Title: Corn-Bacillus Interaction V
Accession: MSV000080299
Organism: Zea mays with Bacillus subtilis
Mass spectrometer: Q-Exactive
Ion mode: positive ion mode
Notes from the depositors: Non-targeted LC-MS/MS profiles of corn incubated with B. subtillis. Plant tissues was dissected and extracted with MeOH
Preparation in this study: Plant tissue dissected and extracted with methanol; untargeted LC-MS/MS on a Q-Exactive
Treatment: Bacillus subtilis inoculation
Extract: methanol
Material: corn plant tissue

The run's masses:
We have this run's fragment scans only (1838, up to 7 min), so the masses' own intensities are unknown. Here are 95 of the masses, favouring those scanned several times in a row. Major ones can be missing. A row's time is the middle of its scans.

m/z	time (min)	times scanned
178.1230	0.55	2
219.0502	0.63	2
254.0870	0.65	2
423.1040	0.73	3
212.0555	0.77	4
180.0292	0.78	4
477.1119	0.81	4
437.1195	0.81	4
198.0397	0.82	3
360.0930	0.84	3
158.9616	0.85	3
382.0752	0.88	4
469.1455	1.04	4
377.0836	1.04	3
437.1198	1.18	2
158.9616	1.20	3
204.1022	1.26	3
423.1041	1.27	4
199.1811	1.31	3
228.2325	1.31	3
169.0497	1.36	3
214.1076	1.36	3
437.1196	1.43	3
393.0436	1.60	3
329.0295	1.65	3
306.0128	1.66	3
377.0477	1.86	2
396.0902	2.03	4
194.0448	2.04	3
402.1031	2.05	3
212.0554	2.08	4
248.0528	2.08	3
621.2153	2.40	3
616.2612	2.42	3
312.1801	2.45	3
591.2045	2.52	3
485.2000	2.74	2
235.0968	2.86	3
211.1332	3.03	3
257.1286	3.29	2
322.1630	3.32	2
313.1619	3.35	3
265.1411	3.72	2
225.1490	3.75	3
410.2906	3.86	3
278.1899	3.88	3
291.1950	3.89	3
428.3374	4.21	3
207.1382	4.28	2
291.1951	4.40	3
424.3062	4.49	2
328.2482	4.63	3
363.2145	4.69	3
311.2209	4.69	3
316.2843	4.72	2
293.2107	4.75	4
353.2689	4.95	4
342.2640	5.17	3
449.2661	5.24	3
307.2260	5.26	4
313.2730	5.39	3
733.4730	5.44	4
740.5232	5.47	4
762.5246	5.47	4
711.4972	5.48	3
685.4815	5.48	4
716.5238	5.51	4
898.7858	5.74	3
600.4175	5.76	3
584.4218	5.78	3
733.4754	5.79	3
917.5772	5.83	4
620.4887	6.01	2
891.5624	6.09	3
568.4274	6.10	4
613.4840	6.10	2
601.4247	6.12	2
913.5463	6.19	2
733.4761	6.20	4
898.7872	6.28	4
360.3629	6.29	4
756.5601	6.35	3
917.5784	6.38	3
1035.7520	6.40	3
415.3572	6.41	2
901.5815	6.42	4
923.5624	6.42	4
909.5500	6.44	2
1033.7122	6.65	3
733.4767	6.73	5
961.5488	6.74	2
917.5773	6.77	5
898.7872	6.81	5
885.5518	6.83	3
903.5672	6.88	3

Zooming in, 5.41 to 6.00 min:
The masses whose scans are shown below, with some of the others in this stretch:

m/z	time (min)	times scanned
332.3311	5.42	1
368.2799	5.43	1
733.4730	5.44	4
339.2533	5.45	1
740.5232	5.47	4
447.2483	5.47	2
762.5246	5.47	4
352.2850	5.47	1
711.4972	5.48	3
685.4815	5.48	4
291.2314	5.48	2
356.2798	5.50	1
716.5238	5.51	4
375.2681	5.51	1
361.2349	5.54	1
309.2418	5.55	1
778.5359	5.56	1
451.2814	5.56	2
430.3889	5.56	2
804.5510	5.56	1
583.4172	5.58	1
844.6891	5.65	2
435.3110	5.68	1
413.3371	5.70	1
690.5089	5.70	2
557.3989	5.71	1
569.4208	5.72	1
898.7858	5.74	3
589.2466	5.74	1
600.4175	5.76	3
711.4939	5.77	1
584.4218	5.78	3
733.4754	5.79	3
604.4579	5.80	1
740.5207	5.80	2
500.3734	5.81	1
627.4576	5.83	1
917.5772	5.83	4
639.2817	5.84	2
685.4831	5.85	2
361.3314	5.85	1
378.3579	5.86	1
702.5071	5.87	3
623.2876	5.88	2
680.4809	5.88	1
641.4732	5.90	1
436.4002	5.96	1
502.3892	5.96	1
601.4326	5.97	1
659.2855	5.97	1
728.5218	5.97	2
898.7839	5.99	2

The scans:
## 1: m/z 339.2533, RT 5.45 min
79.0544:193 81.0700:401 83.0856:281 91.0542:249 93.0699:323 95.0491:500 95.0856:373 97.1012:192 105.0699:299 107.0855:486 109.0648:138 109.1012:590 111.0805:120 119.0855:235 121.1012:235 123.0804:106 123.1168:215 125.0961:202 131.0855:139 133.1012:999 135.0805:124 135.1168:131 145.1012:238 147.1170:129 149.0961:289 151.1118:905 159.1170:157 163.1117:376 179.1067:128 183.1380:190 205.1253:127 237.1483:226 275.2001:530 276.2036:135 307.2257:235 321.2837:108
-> C20H35O4+; most likely C20H34O4 as [M+H]+. No structure assigned. Estimated probability 0.87.
Peaks: 307.2257 C19H31O3+ (CH4O lost); 275.2001 C18H27O2+; 237.1483 C14H21O3+ (C6H14O lost); 183.1380 C11H19O2+ (C9H16O2 lost); 179.1067 C11H15O2+ (C9H20O2 lost); 163.1117 C11H15O+ (C9H20O3 lost); 159.1170 C12H15+; 151.1118 C10H15O+ (C10H20O3 lost); 149.0961 C10H13O+ (C10H22O3 lost); 147.1170 C11H15+ (C9H20O4 lost); 145.1012 C11H13+; 135.1168 C10H15+; 135.0805 C9H11O+; 133.1012 C10H13+; 131.0855 C10H11+; 125.0961 C8H13O+; 123.1168 C9H15+; 123.0804 C8H11O+; 121.1012 C9H13+; 119.0855 C9H11+; 111.0805 C7H11O+; 109.1012 C8H13+; 109.0648 C7H9O+; 107.0855 C8H11+; 105.0699 C8H9+; 97.1012 C7H13+; 95.0856 C7H11+; 95.0491 C6H7O+; 93.0699 C7H9+; 91.0542 C7H7+; 83.0856 C6H11+; 81.0700 C6H9+; 79.0544 C6H7+

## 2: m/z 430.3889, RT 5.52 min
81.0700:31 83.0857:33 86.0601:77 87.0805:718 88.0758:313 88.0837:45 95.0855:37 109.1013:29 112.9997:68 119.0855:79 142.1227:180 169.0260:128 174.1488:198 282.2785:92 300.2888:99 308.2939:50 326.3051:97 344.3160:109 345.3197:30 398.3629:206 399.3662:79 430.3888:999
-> Best ion formula, uncertain: C25H52NO4+. Estimated probability 0.59.
Peaks: 430.3888 C25H52NO4+ precursor; 398.3629 C24H48NO3+ (CH4O lost); 344.3160 C20H42NO3+ (C5H10O lost); 326.3051 C20H40NO2+ (C5H12O2 lost); 300.2888 C18H38NO2+ (C7H14O2 lost); 282.2785 C18H36NO+ (C7H16O3 lost); 174.1488 C9H20NO2+; 142.1227 C8H16NO+; 119.0855 C9H11+; 109.1013 C8H13+; 95.0855 C7H11+; 88.0758 C4H10NO+; 87.0805 C5H11O+; 86.0601 C4H8NO+; 83.0857 C6H11+; 81.0700 C6H9+

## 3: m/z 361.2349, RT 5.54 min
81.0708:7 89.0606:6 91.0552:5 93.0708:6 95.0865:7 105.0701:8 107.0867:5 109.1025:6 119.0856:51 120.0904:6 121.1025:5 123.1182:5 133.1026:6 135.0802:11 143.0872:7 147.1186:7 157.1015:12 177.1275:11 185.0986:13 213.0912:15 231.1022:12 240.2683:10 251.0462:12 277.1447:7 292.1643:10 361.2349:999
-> Composition C20H34NaO4+; not identified further. Estimated probability 0.92.
Peaks: 361.2349 C20H34NaO4+ precursor; 177.1275 C12H17O+ (C8H17NaO3 lost); 157.1015 C12H13+; 135.0802 C9H11O+; 119.0856 C9H11+; 105.0701 C8H9+; 95.0865 C7H11+; 93.0708 C7H9+; 91.0552 C7H7+; 81.0708 C6H9+

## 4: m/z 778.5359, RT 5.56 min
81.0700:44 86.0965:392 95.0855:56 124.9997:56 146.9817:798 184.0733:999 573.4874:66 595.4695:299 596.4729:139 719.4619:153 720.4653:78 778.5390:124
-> Composition C42H78NNaO8P+; not identified further. Estimated probability 0.97. Class: Glycerophospholipids.
Peaks: 778.5390 C42H78NNaO8P+ precursor; 719.4619 C39H69NaO8P+ (C3H9N lost); 146.9817 C2H5NaO4P+; 95.0855 C7H11+; 86.0965 C5H12N+; 81.0700 C6H9+

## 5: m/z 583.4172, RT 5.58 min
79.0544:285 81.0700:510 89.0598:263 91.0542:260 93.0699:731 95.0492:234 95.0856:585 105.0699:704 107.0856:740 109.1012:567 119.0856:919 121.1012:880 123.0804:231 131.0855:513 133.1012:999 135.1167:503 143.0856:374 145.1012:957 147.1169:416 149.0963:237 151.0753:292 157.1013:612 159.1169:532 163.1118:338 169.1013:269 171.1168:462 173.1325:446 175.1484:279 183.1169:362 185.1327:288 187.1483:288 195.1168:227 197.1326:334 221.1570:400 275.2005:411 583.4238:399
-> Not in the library, but it fragments like Astaxanthin (CC(C=CC=C(C)C=CC1C(C)C(=O)C(=O)CC1(C)C)=CC=CC=C(C)C=CC=C(C)C=CC1C(C)C(=O)C(=O)CC1(C)C) offset by -13.9793 = +H2 -O. Likely C40H54O3, observed as [M+H]+. The formula is firmer than the structure.
Peaks: 197.1326 C15H17+; 195.1168 C15H15+; 187.1483 C14H19+; 185.1327 C14H17+; 183.1169 C14H15+; 175.1484 C13H19+; 173.1325 C13H17+; 171.1168 C13H15+; 169.1013 C13H13+; 159.1169 C12H15+; 157.1013 C12H13+; 147.1169 C11H15+; 145.1012 C11H13+; 143.0856 C11H11+; 135.1167 C10H15+; 133.1012 C10H13+; 131.0855 C10H11+; 121.1012 C9H13+; 119.0856 C9H11+; 109.1012 C8H13+; 107.0856 C8H11+; 105.0699 C8H9+; 95.0856 C7H11+; 95.0492 C6H7O+; 93.0699 C7H9+; 81.0700 C6H9+

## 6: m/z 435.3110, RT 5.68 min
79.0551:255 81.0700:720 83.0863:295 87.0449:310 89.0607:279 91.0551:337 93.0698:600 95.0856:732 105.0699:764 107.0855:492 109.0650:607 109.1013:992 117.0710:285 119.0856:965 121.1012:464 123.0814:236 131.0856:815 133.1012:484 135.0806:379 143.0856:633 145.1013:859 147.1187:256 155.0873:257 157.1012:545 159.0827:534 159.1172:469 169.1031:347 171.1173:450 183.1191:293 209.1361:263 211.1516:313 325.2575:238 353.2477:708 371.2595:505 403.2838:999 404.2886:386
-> Best ion formula, uncertain: C26H43O5+. Estimated probability 0.61.
Peaks: 403.2838 C25H39O4+ (CH4O lost); 371.2595 C24H35O3+; 353.2477 C24H33O2+; 171.1173 C13H15+; 159.1172 C12H15+; 157.1012 C12H13+; 145.1013 C11H13+; 143.0856 C11H11+; 135.0806 C9H11O+; 133.1012 C10H13+; 131.0856 C10H11+; 123.0814 C8H11O+; 121.1012 C9H13+; 119.0856 C9H11+; 109.1013 C8H13+; 109.0650 C7H9O+; 107.0855 C8H11+; 105.0699 C8H9+; 95.0856 C7H11+; 93.0698 C7H9+; 91.0551 C7H7+; 87.0449 C4H7O2+; 83.0863 C6H11+; 81.0700 C6H9+; 79.0551 C6H7+
Structure candidates for C26H42O5 [M+H]+, most likely first: 1alpha,24,25-trihydroxy-22-oxavitamin D3, C=C1C(=CC=C2CCCC3(C)C2CCC3C(C)OCC(O)C(C)(C)O)CC(O)CC1O 0.09; C=C1C(=CC=C2CCCC3(C)C2CCC3C(C)OCCC(C)(O)CO)CC(O)CC1O 0.04; something else 0.87

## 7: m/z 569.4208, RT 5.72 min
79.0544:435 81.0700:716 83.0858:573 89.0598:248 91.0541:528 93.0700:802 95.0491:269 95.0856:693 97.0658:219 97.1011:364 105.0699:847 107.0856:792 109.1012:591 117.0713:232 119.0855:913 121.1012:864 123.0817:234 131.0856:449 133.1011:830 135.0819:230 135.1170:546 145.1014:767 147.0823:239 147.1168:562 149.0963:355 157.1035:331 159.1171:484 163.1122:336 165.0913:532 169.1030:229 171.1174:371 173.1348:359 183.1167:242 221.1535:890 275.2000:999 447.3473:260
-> Composition C36H57O5+; not identified further. Estimated probability 0.93.
Peaks: 447.3473 C28H47O4+ (C8H10O lost); 275.2000 C18H27O2+; 221.1535 C14H21O2+; 183.1167 C14H15+; 171.1174 C13H15+; 165.0913 C10H13O2+; 163.1122 C11H15O+; 159.1171 C12H15+; 149.0963 C10H13O+; 147.1168 C11H15+; 145.1014 C11H13+; 135.1170 C10H15+; 133.1011 C10H13+; 131.0856 C10H11+; 121.1012 C9H13+; 119.0855 C9H11+; 109.1012 C8H13+; 107.0856 C8H11+; 105.0699 C8H9+; 97.1011 C7H13+; 97.0658 C6H9O+; 95.0856 C7H11+; 95.0491 C6H7O+; 93.0700 C7H9+; 91.0541 C7H7+; 83.0858 C6H11+; 81.0700 C6H9+; 79.0544 C6H7+

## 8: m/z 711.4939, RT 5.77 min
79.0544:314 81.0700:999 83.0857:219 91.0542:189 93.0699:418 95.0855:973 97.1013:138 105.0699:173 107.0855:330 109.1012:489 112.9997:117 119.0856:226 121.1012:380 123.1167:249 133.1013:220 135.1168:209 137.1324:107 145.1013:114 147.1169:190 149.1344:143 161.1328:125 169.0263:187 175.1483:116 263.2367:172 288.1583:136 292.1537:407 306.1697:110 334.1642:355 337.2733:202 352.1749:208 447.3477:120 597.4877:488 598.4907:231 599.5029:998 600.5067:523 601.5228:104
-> Tentatively CCCCCC=CCC=CCCCCCCCC(=O)OCC(COP(=O)(O)OC)OC(=O)CCCCCCCC=CCC=CCCCCC or a related isomer (C40H71O8P, [M+H]+). Estimated probability 0.54.
Peaks: 599.5029 C39H67O4+ (CH5O4P lost); 447.3477 C28H47O4+; 337.2733 C21H37O3+; 263.2367 C18H31O+; 175.1483 C13H19+; 169.0263 C4H10O5P+; 161.1328 C12H17+; 147.1169 C11H15+; 145.1013 C11H13+; 137.1324 C10H17+; 135.1168 C10H15+; 133.1013 C10H13+; 123.1167 C9H15+; 121.1012 C9H13+; 119.0856 C9H11+; 112.9997 CH6O4P+; 109.1012 C8H13+; 107.0855 C8H11+; 105.0699 C8H9+; 97.1013 C7H13+; 95.0855 C7H11+; 93.0699 C7H9+; 91.0542 C7H7+; 83.0857 C6H11+; 81.0700 C6H9+; 79.0544 C6H7+

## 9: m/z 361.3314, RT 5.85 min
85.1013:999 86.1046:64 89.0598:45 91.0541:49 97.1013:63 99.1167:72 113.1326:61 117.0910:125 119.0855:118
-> C21H45O4+; most likely C21H44O4 as [M+H]+. No structure assigned. Estimated probability 0.95.
Peaks: 119.0855 C9H11+; 117.0910 C6H13O2+; 113.1326 C8H17+; 99.1167 C7H15+; 97.1013 C7H13+; 91.0541 C7H7+; 85.1013 C6H13+
Structure candidates for C21H44O4 [M+H]+, most likely first: 2-[2-(2-pentadecoxyethoxy)ethoxy]ethanol, CCCCCCCCCCCCCCCOCCOCCOCCO 0.16; 1-[1-(1-dodecoxypropan-2-yloxy)propan-2-yloxy]propan-2-ol, CCCCCCCCCCCCOCC(C)OCC(C)OCC(C)O 0.03; something else 0.81

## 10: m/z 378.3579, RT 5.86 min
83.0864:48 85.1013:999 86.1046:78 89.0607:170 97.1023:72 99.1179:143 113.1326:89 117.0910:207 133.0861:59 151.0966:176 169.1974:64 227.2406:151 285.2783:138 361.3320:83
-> Elutes with scan 9, and together they fit one molecule, C21H44O4, as [M+H]+ there and [M+NH4]+ here. Tentatively 1-[1-(1-dodecoxypropan-2-yloxy)propan-2-yloxy]propan-2-ol, CCCCCCCCCCCCOCC(C)OCC(C)OCC(C)O or a related isomer (C21H44O4, [M+NH4]+). Estimated probability 0.56. Class: Organooxygen compounds.
Peaks: 361.3320 C21H45O4+ (NH3 lost); 285.2783 C18H37O2+; 151.0966 C6H15O4+; 117.0910 C6H13O2+; 113.1326 C8H17+; 85.1013 C6H13+; 83.0864 C6H11+

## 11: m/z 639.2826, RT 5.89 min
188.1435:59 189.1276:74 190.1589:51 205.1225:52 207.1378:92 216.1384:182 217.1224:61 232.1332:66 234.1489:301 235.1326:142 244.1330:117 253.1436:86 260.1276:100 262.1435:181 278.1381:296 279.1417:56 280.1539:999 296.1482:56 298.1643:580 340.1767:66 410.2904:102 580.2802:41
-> Best ion formula, uncertain: C36H39N4O7+. A better scan would help confirm this. Estimated probability 0.75.
Peaks: 580.2802 C35H38N3O5+ (CHNO2 lost); 340.1767 C17H26NO6+; 298.1643 C15H24NO5+; 280.1539 C15H22NO4+; 278.1381 C15H20NO4+; 262.1435 C15H20NO3+; 260.1276 C15H18NO3+; 244.1330 C15H18NO2+; 235.1326 C14H19O3+; 234.1489 C14H20NO2+; 232.1332 C14H18NO2+; 217.1224 C14H17O2+; 216.1384 C14H18NO+; 207.1378 C13H19O2+; 205.1225 C13H17O2+; 190.1589 C13H20N+; 189.1276 C13H17O+; 188.1435 C13H18N+

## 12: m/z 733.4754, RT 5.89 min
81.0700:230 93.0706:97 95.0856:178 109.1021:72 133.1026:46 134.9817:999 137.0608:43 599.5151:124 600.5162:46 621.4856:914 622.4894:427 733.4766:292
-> Elutes with scan 8, and the two masses fit one molecule, C40H71O8P, as [M+H]+ there and [M+Na]+ here. That would make the ion C40H71NaO8P+.

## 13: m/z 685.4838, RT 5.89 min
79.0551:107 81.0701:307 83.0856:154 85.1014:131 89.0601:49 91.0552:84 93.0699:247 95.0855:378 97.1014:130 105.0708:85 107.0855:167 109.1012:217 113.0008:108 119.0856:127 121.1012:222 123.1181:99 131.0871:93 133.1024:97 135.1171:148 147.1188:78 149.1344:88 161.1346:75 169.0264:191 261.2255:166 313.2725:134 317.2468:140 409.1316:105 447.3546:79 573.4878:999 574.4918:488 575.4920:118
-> Tentatively CCC=CCC=CCC=CCCCCCCCC(=O)OC(COC(=O)CCCCCCCCCCCCCCC)COP(=O)(O)OC or a related isomer (C38H69O8P, [M+H]+). Estimated probability 0.53.
Peaks: 573.4878 C37H65O4+ (CH5O4P lost); 317.2468 C21H33O2+; 313.2725 C19H37O3+; 169.0264 C4H10O5P+; 135.1171 C10H15+; 121.1012 C9H13+; 119.0856 C9H11+; 113.0008 CH6O4P+; 109.1012 C8H13+; 107.0855 C8H11+; 105.0708 C8H9+; 97.1014 C7H13+; 95.0855 C7H11+; 93.0699 C7H9+; 91.0552 C7H7+; 85.1014 C6H13+; 83.0856 C6H11+; 81.0701 C6H9+; 79.0551 C6H7+

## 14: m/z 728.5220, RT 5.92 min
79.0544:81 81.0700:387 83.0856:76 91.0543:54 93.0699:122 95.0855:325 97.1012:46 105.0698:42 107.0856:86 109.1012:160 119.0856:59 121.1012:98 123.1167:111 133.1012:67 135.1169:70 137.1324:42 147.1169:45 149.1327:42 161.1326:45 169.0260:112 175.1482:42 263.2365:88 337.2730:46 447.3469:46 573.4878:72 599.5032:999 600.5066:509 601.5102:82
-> [M+NH4]+ of C40H71O8P; probably CCCCCC=CCC=CCCCCCCCC(=O)OCC(COP(=O)(O)OC)OC(=O)CCCCCCCC=CCC=CCCCCC or a near isomer. Estimated probability 0.72.
Peaks: 599.5032 C39H67O4+; 573.4878 C37H65O4+ (C3H10NO4P lost); 447.3469 C28H47O4+; 337.2730 C21H37O3+; 263.2365 C18H31O+; 175.1482 C13H19+; 169.0260 C4H10O5P+; 161.1326 C12H17+; 149.1327 C11H17+; 147.1169 C11H15+; 137.1324 C10H17+; 135.1169 C10H15+; 133.1012 C10H13+; 123.1167 C9H15+; 121.1012 C9H13+; 119.0856 C9H11+; 109.1012 C8H13+; 107.0856 C8H11+; 105.0698 C8H9+; 97.1012 C7H13+; 95.0855 C7H11+; 93.0699 C7H9+; 91.0543 C7H7+; 83.0856 C6H11+; 81.0700 C6H9+; 79.0544 C6H7+

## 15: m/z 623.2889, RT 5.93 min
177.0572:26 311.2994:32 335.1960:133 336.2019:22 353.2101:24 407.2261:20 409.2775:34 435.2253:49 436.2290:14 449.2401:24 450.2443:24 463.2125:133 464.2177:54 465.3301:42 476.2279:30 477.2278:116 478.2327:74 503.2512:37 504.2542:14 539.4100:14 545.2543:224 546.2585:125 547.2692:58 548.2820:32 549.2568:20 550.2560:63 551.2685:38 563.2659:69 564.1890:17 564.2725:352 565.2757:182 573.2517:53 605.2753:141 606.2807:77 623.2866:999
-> Best ion formula, uncertain: C36H39N4O6+. A better scan would help confirm this. Estimated probability 0.52.
Peaks: 623.2866 C36H39N4O6+ precursor; 605.2753 C36H37N4O5+ (H2O lost); 573.2517 C35H33N4O4+; 563.2659 C34H35N4O4+ (C2H4O2 lost); 551.2685 C35H37NO5+•; 550.2560 C33H34N4O4+•; 547.2692 C34H35N4O3+ (C2H4O3 lost); 546.2585 C31H36N3O6+ (C5H3N lost); 545.2543 C34H33N4O3+ (C2H6O3 lost); 478.2327 C27H32N3O5+ (C9H7NO lost); 450.2443 C31H32NO2+ (C5H7N3O4 lost); 435.2253 C21H31N4O6+ (C15H8 lost); 335.1960 C18H27N2O4+

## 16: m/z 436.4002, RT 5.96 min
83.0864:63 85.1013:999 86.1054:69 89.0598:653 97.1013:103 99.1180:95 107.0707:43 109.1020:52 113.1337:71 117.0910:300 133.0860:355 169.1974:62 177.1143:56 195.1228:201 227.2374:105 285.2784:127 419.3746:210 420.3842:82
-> C24H54NO5+; most likely C24H50O5 as [M+NH4]+. No structure assigned. Estimated probability 0.98. Class: Organooxygen compounds.
Peaks: 419.3746 C24H51O5+ (NH3 lost); 227.2374 C15H31O+; 195.1228 C8H19O5+; 117.0910 C6H13O2+; 109.1020 C8H13+; 107.0707 C4H11O3+; 97.1013 C7H13+; 85.1013 C6H13+; 83.0864 C6H11+
Structure candidates for C24H50O5 [M+NH4]+, most likely first: 2-[2-[2-(2-hexadecoxyethoxy)ethoxy]ethoxy]ethanol, CCCCCCCCCCCCCCCCOCCOCCOCCOCCO 0.43; CCCCCCCCCCCCOCC(C)OCC(C)OCC(C)OCC(C)O 0.08; CCCCCCCCCCCCCCCOCC(C)OCCOCCOCCO (in silico) 0.03; something else 0.46

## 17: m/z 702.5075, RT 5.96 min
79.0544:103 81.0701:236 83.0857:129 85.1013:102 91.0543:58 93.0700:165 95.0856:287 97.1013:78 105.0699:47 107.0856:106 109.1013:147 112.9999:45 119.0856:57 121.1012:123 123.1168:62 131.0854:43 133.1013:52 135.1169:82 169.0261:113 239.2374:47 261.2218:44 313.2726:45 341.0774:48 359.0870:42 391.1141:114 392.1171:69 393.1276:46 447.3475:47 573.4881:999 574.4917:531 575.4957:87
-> Best ion formula, uncertain: C38H73NO8P+. Estimated probability 0.68.
Peaks: 573.4881 C37H65O4+; 447.3475 C28H47O4+; 313.2726 C19H37O3+; 261.2218 C18H29O+; 239.2374 C16H31O+; 169.0261 C4H10O5P+; 135.1169 C10H15+; 133.1013 C10H13+; 131.0854 C10H11+; 123.1168 C9H15+; 121.1012 C9H13+; 119.0856 C9H11+; 112.9999 CH6O4P+; 109.1013 C8H13+; 107.0856 C8H11+; 105.0699 C8H9+; 97.1013 C7H13+; 95.0856 C7H11+; 93.0700 C7H9+; 91.0543 C7H7+; 85.1013 C6H13+; 83.0857 C6H11+; 81.0701 C6H9+; 79.0544 C6H7+
Structure candidates for C38H69O8P [M+NH4]+, most likely first: CCC=CCC=CCC=CCCCCCCCC(=O)OC(COC(=O)CCCCCCCCCCCCCCC)COP(=O)(O)OC 0.13; something else 0.87

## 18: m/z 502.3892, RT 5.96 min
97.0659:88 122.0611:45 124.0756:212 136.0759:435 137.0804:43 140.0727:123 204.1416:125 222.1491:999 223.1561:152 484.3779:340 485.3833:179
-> Composition C31H52NO4+; not identified further. Estimated probability 0.99. Class: Fatty Acyls.
Peaks: 484.3779 C31H50NO3+ (H2O lost); 223.1561 C13H21NO2+•; 222.1491 C13H20NO2+; 136.0759 C8H10NO+; 124.0756 C7H10NO+

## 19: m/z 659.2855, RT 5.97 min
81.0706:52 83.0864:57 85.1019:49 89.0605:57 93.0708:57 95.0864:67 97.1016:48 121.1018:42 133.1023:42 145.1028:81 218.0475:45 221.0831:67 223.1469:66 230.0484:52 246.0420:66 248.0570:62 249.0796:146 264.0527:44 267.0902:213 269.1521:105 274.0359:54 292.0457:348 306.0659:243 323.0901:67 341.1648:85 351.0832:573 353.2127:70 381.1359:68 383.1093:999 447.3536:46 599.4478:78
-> Low-mass fragments fit 95.0864 C7H11+, 89.0605 C4H9O2+, 83.0864 C6H11+, 81.0706 C6H9+.

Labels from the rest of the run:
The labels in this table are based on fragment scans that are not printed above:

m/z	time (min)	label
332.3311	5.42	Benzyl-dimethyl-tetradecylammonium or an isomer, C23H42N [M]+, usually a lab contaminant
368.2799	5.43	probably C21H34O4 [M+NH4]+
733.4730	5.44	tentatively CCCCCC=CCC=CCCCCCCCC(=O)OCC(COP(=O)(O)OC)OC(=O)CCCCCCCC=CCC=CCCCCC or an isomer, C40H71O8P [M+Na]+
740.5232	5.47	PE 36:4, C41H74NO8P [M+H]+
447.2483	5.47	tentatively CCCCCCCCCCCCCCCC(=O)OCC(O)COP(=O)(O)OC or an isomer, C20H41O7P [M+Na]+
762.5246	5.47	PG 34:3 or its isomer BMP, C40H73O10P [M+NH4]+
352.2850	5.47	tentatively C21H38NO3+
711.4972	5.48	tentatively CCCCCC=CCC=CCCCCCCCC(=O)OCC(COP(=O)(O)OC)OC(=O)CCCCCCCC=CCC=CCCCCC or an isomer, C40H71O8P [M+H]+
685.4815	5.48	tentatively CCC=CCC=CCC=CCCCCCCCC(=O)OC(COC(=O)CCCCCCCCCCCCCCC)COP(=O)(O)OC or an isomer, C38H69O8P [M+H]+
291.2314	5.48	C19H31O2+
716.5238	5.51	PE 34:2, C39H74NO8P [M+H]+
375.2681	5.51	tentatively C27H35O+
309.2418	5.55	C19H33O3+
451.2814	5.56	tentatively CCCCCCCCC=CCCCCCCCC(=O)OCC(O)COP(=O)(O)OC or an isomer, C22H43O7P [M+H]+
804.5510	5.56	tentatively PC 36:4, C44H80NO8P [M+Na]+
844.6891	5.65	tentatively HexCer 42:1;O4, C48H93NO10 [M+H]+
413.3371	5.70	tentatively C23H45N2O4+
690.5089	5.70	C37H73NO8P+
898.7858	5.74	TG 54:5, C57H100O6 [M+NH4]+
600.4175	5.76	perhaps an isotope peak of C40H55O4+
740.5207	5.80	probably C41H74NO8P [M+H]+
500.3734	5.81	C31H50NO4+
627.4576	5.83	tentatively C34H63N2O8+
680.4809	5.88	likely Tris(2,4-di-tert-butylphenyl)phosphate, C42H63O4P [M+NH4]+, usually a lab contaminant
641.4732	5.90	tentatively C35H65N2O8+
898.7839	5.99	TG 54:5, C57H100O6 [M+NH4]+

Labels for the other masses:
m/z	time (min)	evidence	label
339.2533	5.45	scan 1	probably C20H34O4 [M+H]+
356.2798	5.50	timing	probably [M+NH4]+ of the molecule that gives 339.2533 (C20H34O4)
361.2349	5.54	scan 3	C20H34NaO4+
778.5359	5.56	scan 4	C42H78NNaO8P+
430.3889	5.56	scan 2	tentatively C25H52NO4+
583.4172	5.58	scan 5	probably C40H54O3 [M+H]+
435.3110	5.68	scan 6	tentatively C26H43O5+
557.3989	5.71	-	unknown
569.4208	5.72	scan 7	C36H57O5+
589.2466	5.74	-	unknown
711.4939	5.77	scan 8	tentatively CCCCCC=CCC=CCCCCCCCC(=O)OCC(COP(=O)(O)OC)OC(=O)CCCCCCCC=CCC=CCCCCC or an isomer, C40H71O8P [M+H]+
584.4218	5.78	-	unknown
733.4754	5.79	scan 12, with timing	probably [M+Na]+ of the molecule that gives 711.4939 (C40H71O8P)
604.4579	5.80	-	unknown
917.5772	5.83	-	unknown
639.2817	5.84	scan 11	tentatively C36H39N4O7+
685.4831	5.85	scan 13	tentatively CCC=CCC=CCC=CCCCCCCCC(=O)OC(COC(=O)CCCCCCCCCCCCCCC)COP(=O)(O)OC or an isomer, C38H69O8P [M+H]+
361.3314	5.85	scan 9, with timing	probably [M+H]+ of the molecule that gives 378.3579 (C21H44O4), usually a lab contaminant
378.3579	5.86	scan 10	tentatively 1-[1-(1-dodecoxypropan-2-yloxy)propan-2-yloxy]propan-2-ol or an isomer, C21H44O4 [M+NH4]+, usually a lab contaminant
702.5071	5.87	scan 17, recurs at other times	tentatively C38H73NO8P+ (perhaps background, or a peak's tail)
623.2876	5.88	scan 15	tentatively C36H39N4O6+
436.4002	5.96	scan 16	probably C24H50O5 [M+NH4]+
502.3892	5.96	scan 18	C31H52NO4+
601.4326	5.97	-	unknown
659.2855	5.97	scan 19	unknown
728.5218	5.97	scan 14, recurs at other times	likely CCCCCC=CCC=CCCCCCCCC(=O)OCC(COP(=O)(O)OC)OC(=O)CCCCCCCC=CCC=CCCCCC or an isomer, C40H71O8P [M+NH4]+ (perhaps background, or a peak's tail)

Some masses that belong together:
- At 5.45 min, 2 masses probably come from one molecule, C20H34O4: 339.2533 [M+H]+ and 356.2798 [M+NH4]+.
- At 5.77 min, 2 masses probably come from one molecule, tentatively CCCCCC=CCC=CCCCCCCCC(=O)OCC(COP(=O)(O)OC)OC(=O)CCCCCCCC=CCC=CCCCCC or an isomer (C40H71O8P): 711.4939 [M+H]+ and 733.4754 [M+Na]+.
- At 5.86 min, 2 masses probably come from one molecule, tentatively 1-[1-(1-dodecoxypropan-2-yloxy)propan-2-yloxy]propan-2-ol or an isomer (C21H44O4), usually a lab contaminant: 378.3579 [M+NH4]+ and 361.3314 [M+H]+.